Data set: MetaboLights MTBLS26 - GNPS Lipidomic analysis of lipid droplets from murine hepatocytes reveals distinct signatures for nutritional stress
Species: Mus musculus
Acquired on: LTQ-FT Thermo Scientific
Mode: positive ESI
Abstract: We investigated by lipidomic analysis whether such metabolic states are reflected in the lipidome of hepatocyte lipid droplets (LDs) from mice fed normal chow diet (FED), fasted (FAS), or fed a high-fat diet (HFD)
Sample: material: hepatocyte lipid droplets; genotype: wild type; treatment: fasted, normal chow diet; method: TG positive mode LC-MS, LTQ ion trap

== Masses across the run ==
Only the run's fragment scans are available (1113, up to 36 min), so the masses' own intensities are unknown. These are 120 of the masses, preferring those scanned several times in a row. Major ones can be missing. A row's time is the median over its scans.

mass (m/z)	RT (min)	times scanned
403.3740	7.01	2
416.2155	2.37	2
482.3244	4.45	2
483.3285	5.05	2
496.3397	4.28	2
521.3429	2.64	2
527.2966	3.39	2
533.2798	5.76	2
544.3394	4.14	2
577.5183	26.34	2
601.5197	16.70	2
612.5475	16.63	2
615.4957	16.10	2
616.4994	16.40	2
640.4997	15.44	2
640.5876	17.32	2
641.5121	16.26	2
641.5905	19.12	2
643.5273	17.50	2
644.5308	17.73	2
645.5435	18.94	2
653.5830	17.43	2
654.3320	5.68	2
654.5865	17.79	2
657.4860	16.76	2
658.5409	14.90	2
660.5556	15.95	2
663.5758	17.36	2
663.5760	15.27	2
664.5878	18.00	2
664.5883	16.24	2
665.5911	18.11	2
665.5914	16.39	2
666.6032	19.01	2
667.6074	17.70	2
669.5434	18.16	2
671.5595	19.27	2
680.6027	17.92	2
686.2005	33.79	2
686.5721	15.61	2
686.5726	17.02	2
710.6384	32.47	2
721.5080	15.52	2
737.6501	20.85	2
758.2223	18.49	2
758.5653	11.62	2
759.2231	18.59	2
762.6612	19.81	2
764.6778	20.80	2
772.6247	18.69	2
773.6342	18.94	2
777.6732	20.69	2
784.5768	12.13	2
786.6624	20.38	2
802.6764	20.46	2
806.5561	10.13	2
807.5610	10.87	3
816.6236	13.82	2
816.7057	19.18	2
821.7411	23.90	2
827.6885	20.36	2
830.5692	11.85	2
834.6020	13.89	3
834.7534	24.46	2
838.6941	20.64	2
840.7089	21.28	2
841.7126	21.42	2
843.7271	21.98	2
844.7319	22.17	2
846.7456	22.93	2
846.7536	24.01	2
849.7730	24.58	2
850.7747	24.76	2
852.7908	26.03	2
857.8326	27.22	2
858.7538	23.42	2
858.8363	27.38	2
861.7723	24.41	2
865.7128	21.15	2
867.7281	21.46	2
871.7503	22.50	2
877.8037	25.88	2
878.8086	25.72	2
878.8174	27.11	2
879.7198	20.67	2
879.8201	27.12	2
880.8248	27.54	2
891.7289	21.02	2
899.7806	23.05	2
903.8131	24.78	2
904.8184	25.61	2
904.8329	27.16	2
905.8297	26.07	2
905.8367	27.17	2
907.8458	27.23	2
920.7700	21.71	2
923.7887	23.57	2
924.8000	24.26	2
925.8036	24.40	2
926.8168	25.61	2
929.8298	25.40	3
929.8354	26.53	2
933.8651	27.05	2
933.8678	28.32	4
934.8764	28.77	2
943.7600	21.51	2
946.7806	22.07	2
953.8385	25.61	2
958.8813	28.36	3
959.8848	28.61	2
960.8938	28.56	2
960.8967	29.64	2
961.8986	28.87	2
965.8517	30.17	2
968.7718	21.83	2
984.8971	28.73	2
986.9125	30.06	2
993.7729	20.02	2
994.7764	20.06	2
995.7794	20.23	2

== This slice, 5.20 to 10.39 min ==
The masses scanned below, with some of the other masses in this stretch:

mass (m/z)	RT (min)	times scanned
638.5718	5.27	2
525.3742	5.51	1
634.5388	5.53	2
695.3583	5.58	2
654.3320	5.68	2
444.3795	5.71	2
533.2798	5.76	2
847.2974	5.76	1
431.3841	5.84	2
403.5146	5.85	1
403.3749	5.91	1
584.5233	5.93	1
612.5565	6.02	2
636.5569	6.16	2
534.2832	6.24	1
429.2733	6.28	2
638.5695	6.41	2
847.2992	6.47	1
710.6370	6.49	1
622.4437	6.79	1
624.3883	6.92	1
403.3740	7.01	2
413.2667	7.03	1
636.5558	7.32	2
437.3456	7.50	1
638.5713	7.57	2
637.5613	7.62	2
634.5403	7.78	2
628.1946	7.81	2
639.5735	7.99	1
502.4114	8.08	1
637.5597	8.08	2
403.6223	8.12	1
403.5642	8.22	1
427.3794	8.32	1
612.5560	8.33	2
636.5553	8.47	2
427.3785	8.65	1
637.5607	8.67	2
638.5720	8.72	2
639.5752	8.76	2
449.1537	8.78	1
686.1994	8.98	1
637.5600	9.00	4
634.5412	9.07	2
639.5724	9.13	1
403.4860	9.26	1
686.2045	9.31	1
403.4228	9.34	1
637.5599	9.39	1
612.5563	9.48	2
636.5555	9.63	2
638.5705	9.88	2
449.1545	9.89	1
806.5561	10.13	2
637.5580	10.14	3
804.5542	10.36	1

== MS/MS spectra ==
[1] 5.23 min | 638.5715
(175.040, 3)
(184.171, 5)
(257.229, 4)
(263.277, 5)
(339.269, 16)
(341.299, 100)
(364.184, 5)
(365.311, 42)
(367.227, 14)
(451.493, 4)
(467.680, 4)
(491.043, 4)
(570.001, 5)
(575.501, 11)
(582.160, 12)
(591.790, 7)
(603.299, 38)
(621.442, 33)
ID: Ion formula probably C39H76NO5+. Some main peaks are unassigned, so the spectrum may be mixed.

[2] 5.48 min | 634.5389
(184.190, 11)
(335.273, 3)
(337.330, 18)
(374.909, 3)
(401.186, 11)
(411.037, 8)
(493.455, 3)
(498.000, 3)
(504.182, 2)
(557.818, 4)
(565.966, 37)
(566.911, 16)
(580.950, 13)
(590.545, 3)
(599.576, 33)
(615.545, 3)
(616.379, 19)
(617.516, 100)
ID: Ion formula probably C37H73NNaO5+. Another ion of the same compound would help confirm this. Some main peaks are unassigned, so the spectrum may be mixed.

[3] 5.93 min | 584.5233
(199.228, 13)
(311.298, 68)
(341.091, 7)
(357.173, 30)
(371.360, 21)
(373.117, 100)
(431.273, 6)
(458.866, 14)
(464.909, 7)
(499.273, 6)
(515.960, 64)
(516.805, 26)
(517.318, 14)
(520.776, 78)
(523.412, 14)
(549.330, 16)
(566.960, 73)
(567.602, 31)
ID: Ion formula probably C35H70NO5+. This scan alone may not settle the call. Some main peaks are unassigned, so the spectrum may be mixed.

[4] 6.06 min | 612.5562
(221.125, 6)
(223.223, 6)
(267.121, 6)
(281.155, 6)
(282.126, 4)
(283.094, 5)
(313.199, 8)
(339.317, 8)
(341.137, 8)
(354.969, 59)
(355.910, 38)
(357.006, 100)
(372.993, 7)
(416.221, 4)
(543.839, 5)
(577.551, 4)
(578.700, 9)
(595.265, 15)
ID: Ion formula probably C37H74NO5+. This scan alone may not settle the call. Some main peaks are unassigned, so the spectrum may be mixed.

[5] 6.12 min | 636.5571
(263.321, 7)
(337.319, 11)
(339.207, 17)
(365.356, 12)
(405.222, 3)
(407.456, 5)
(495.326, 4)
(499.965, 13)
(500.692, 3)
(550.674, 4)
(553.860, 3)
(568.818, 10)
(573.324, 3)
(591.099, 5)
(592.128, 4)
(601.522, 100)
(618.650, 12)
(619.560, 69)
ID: Ion formula probably C39H74NO5+.

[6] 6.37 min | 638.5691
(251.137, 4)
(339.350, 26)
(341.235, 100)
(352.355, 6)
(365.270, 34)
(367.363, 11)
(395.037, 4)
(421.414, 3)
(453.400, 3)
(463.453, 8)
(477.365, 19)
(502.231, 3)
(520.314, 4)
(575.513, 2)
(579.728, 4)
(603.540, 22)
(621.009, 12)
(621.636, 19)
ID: Ion formula probably C39H76NO5+. This scan alone may not settle the call.

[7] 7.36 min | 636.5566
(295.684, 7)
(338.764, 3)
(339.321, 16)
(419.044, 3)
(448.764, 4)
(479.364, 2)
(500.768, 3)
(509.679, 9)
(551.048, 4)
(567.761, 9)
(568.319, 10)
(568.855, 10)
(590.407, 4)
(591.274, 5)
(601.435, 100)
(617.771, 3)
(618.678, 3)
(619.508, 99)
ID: Ion formula probably C39H74NO5+. This scan alone may not settle the call. Some main peaks are unassigned, so the spectrum may be mixed.

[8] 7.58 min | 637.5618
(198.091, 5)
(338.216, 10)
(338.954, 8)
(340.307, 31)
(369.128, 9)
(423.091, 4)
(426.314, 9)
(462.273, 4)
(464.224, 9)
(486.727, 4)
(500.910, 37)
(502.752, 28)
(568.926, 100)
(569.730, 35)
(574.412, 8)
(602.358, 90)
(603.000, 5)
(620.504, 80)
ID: Ion formula probably C39H74NO5+. The selected precursor is its M+1 isotope peak.

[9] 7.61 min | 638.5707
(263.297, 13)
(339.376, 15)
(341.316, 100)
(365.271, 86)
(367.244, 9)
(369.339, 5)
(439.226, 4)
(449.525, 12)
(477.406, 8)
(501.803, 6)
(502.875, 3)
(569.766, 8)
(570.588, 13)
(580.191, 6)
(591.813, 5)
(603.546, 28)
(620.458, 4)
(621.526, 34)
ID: Ion formula probably C39H76NO5+. Some main peaks are unassigned, so the spectrum may be mixed.

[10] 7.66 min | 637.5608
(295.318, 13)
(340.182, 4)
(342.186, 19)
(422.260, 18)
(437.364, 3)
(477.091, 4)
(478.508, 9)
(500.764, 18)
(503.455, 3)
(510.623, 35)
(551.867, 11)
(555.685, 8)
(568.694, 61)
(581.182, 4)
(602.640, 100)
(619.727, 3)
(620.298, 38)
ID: Ion formula probably C39H74NO5+. The selected precursor is its M+1 isotope peak.

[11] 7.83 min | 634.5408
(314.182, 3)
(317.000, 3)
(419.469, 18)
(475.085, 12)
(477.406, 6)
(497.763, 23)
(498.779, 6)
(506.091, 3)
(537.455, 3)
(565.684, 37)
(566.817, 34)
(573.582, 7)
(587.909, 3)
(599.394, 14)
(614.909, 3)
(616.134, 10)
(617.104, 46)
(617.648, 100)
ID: Ion formula probably C37H73NNaO5+. Another ion of the same compound would help confirm this. Some main peaks are unassigned, so the spectrum may be mixed.

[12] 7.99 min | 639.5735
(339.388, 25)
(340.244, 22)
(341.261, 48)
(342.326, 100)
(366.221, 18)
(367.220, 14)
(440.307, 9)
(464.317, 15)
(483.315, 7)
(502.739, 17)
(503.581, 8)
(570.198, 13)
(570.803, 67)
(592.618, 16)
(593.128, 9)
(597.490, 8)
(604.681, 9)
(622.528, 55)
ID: Ion formula probably C39H76NO5+. The selected precursor is its M+1 isotope peak.

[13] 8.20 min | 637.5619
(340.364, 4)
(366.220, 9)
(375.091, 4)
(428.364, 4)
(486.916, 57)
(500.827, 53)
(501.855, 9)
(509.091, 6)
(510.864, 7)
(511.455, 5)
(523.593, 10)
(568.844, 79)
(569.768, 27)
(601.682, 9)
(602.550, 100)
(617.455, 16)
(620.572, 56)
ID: Likely inorganic or metal-containing ion. (p = 0.65)

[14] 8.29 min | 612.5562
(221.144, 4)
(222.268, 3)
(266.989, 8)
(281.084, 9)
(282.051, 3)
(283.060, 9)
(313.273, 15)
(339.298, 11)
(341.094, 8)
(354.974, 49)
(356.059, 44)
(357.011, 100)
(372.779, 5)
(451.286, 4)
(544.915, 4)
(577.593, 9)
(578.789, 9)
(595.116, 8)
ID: Ion formula probably C37H74NO5+. Some main peaks are unassigned, so the spectrum may be mixed.

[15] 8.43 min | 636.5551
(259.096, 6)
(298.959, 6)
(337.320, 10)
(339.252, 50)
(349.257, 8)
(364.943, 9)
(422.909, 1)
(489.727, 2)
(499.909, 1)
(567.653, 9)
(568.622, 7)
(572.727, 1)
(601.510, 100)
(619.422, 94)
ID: Ion formula probably C39H74NO5+.

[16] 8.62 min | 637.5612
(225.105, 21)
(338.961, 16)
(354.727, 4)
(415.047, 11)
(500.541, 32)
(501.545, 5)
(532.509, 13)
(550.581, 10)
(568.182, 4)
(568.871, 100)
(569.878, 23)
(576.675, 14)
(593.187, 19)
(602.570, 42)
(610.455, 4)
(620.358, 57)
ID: Likely inorganic or metal-containing ion. (p = 0.65)

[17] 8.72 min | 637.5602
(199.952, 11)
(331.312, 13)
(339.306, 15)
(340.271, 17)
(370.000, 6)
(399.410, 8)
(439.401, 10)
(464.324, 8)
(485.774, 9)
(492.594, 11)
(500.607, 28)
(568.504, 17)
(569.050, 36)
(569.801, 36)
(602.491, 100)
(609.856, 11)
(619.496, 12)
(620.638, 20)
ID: Ion formula probably C39H74NO5+. The selected precursor is its M+1 isotope peak.

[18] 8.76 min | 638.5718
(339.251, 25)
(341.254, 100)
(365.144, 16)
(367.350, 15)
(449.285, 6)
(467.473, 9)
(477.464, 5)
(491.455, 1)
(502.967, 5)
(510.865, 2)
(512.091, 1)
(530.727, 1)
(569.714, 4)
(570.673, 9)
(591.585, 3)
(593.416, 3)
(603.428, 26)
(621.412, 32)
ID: Ion formula probably C39H76NO5+. This scan alone may not settle the call. (p = 0.72).
Peaks: 477.464 C32H61O2+ (loss of C7H15NO3); 339.251 C20H35O4+

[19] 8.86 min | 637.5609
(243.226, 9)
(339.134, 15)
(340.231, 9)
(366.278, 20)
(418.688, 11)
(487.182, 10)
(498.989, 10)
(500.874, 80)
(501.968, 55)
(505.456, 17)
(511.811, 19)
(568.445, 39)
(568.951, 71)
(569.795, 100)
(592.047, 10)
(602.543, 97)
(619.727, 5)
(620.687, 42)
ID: Likely inorganic or metal-containing ion. (p = 0.65)

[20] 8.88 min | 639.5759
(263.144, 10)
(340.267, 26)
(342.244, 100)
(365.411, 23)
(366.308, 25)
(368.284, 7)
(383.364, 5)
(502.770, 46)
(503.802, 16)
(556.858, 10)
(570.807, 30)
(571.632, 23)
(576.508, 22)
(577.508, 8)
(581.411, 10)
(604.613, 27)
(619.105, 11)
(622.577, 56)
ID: Ion formula probably C39H76NO5+. The selected precursor is its M+1 isotope peak.

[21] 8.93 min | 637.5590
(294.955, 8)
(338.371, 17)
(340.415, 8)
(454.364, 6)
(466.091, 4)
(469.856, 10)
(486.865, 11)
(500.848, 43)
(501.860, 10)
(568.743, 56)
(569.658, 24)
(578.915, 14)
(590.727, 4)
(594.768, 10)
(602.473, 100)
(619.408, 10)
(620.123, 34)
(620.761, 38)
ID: Likely inorganic or metal-containing ion. (p = 0.65)

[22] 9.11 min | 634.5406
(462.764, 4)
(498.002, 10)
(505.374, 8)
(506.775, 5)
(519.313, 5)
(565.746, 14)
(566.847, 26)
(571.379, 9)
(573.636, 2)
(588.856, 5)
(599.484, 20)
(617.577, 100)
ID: Ion formula probably C37H73NNaO5+. Another ion of the same compound would help confirm this. Some main peaks are unassigned, so the spectrum may be mixed.

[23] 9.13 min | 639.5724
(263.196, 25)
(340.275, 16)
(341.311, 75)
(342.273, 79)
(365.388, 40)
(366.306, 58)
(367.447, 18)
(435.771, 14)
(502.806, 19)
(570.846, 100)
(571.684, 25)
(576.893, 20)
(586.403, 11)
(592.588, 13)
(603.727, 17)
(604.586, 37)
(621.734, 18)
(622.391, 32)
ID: Ion formula probably C39H76NO5+. The selected precursor is its M+1 isotope peak.

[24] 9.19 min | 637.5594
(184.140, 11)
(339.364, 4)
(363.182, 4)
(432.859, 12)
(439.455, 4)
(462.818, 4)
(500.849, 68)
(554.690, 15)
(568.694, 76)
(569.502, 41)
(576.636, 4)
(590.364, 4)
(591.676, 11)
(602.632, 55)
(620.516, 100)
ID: Likely inorganic or metal-containing ion. (p = 0.65)

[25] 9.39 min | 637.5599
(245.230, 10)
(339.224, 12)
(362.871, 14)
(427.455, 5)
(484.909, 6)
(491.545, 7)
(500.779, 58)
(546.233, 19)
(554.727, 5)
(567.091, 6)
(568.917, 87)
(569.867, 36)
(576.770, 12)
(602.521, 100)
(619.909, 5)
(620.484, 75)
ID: Likely inorganic or metal-containing ion. (p = 0.65)

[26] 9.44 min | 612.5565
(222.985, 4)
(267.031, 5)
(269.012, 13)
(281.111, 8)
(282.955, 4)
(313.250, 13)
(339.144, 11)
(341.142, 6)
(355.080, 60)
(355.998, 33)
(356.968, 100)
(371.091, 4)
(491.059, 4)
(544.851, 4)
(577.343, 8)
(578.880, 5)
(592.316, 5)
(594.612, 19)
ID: Ion formula probably C37H74NO5+. This scan alone may not settle the call. Some main peaks are unassigned, so the spectrum may be mixed.

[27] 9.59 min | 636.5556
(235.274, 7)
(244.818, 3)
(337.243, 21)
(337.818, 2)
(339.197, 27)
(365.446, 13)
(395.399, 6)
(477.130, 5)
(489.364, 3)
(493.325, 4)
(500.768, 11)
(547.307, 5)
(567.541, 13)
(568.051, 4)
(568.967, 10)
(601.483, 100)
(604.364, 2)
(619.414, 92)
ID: Ion formula probably C39H74NO5+. This scan alone may not settle the call. Some main peaks are unassigned, so the spectrum may be mixed.

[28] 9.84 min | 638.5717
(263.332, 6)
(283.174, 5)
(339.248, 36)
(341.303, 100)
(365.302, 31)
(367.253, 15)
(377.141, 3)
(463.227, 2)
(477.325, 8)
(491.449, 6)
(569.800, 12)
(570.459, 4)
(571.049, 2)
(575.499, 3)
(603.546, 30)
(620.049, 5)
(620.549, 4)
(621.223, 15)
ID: Ion formula probably C39H76NO5+.
Peaks: 491.449 C32H59O3+ (loss of C7H17NO2); 365.302 C23H41O3+; 341.303 C21H41O3+

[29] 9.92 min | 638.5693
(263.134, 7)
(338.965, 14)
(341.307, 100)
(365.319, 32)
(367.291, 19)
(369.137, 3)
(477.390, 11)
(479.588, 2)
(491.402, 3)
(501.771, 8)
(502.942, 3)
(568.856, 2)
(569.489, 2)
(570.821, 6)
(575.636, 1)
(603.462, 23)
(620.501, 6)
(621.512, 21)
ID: Ion formula probably C39H76NO5+.

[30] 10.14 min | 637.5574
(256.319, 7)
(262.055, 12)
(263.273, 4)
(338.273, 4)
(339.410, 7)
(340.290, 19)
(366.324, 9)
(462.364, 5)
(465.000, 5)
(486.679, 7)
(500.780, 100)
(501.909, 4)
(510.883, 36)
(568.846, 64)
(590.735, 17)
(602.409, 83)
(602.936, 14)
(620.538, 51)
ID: Ion formula probably C39H74NO5+. The selected precursor is its M+1 isotope peak.

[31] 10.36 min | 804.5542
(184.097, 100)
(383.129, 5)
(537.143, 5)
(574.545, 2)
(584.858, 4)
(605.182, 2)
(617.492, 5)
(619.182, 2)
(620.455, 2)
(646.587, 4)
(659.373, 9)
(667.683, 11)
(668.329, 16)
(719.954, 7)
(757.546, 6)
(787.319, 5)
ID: Ion formula probably C46H79NO8P+. This scan alone may not settle the call. (p = 0.73).
Peaks: 184.097 C9H14NO3+

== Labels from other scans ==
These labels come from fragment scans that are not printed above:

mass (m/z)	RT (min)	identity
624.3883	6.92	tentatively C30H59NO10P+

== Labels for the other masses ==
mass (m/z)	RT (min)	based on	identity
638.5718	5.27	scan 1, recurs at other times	tentatively C39H76NO5+ (the spectrum may be mixed) (perhaps background, or a peak's tail)
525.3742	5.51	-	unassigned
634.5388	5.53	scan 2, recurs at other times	tentatively C37H73NNaO5+ (the spectrum may be mixed) (perhaps background, or a peak's tail)
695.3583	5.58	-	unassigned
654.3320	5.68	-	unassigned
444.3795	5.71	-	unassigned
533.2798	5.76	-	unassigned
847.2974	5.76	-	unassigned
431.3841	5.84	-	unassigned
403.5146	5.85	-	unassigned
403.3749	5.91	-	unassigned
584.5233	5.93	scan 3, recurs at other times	tentatively C35H70NO5+ (the spectrum may be mixed) (perhaps background, or a peak's tail)
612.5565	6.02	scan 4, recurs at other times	tentatively C37H74NO5+ (the spectrum may be mixed) (perhaps background, or a peak's tail)
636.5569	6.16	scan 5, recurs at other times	tentatively C39H74NO5+ (perhaps background, or a peak's tail)
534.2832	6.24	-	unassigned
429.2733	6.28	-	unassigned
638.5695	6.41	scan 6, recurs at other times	tentatively C39H76NO5+ (perhaps background, or a peak's tail)
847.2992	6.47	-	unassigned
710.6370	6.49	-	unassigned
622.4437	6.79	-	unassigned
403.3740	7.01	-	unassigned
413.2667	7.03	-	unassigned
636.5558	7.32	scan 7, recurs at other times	tentatively C39H74NO5+ (the spectrum may be mixed) (perhaps background, or a peak's tail)
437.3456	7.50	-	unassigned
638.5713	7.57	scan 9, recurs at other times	tentatively C39H76NO5+ (the spectrum may be mixed) (perhaps background, or a peak's tail)
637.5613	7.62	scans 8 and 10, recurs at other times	perhaps an isotope peak of C39H74NO5+ (perhaps background, or a peak's tail)
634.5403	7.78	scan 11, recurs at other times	tentatively C37H73NNaO5+ (the spectrum may be mixed) (perhaps background, or a peak's tail)
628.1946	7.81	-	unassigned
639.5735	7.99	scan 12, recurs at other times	perhaps an isotope peak of C39H76NO5+ (perhaps background, or a peak's tail)
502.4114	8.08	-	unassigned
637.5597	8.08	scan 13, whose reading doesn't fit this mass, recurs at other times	unassigned (perhaps background, or a peak's tail)
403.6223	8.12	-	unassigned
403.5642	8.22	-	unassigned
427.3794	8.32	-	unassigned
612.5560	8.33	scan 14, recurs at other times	tentatively C37H74NO5+ (the spectrum may be mixed) (perhaps background, or a peak's tail)
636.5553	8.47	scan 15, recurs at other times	tentatively C39H74NO5+ (perhaps background, or a peak's tail)
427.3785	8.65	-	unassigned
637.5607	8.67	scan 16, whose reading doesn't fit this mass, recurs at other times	unassigned (perhaps background, or a peak's tail)
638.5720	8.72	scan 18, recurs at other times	tentatively C39H76NO5+ (perhaps background, or a peak's tail)
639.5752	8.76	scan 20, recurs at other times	perhaps an isotope peak of C39H76NO5+ (perhaps background, or a peak's tail)
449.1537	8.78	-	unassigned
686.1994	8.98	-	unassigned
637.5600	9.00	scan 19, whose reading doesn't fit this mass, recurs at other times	unassigned (perhaps background, or a peak's tail)
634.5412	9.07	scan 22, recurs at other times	tentatively C37H73NNaO5+ (the spectrum may be mixed) (perhaps background, or a peak's tail)
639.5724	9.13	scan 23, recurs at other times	perhaps an isotope peak of C39H76NO5+ (perhaps background, or a peak's tail)
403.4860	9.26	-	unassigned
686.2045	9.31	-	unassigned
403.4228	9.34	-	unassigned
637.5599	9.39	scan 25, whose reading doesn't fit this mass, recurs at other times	unassigned (perhaps background, or a peak's tail)
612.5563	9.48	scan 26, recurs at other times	tentatively C37H74NO5+ (the spectrum may be mixed) (perhaps background, or a peak's tail)
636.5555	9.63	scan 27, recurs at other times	tentatively C39H74NO5+ (the spectrum may be mixed) (perhaps background, or a peak's tail)
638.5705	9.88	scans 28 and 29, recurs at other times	tentatively C39H76NO5+ (perhaps background, or a peak's tail)
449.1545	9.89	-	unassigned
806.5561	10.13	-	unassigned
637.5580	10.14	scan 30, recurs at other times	perhaps an isotope peak of C39H74NO5+ (perhaps background, or a peak's tail)
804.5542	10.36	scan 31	tentatively C46H79NO8P+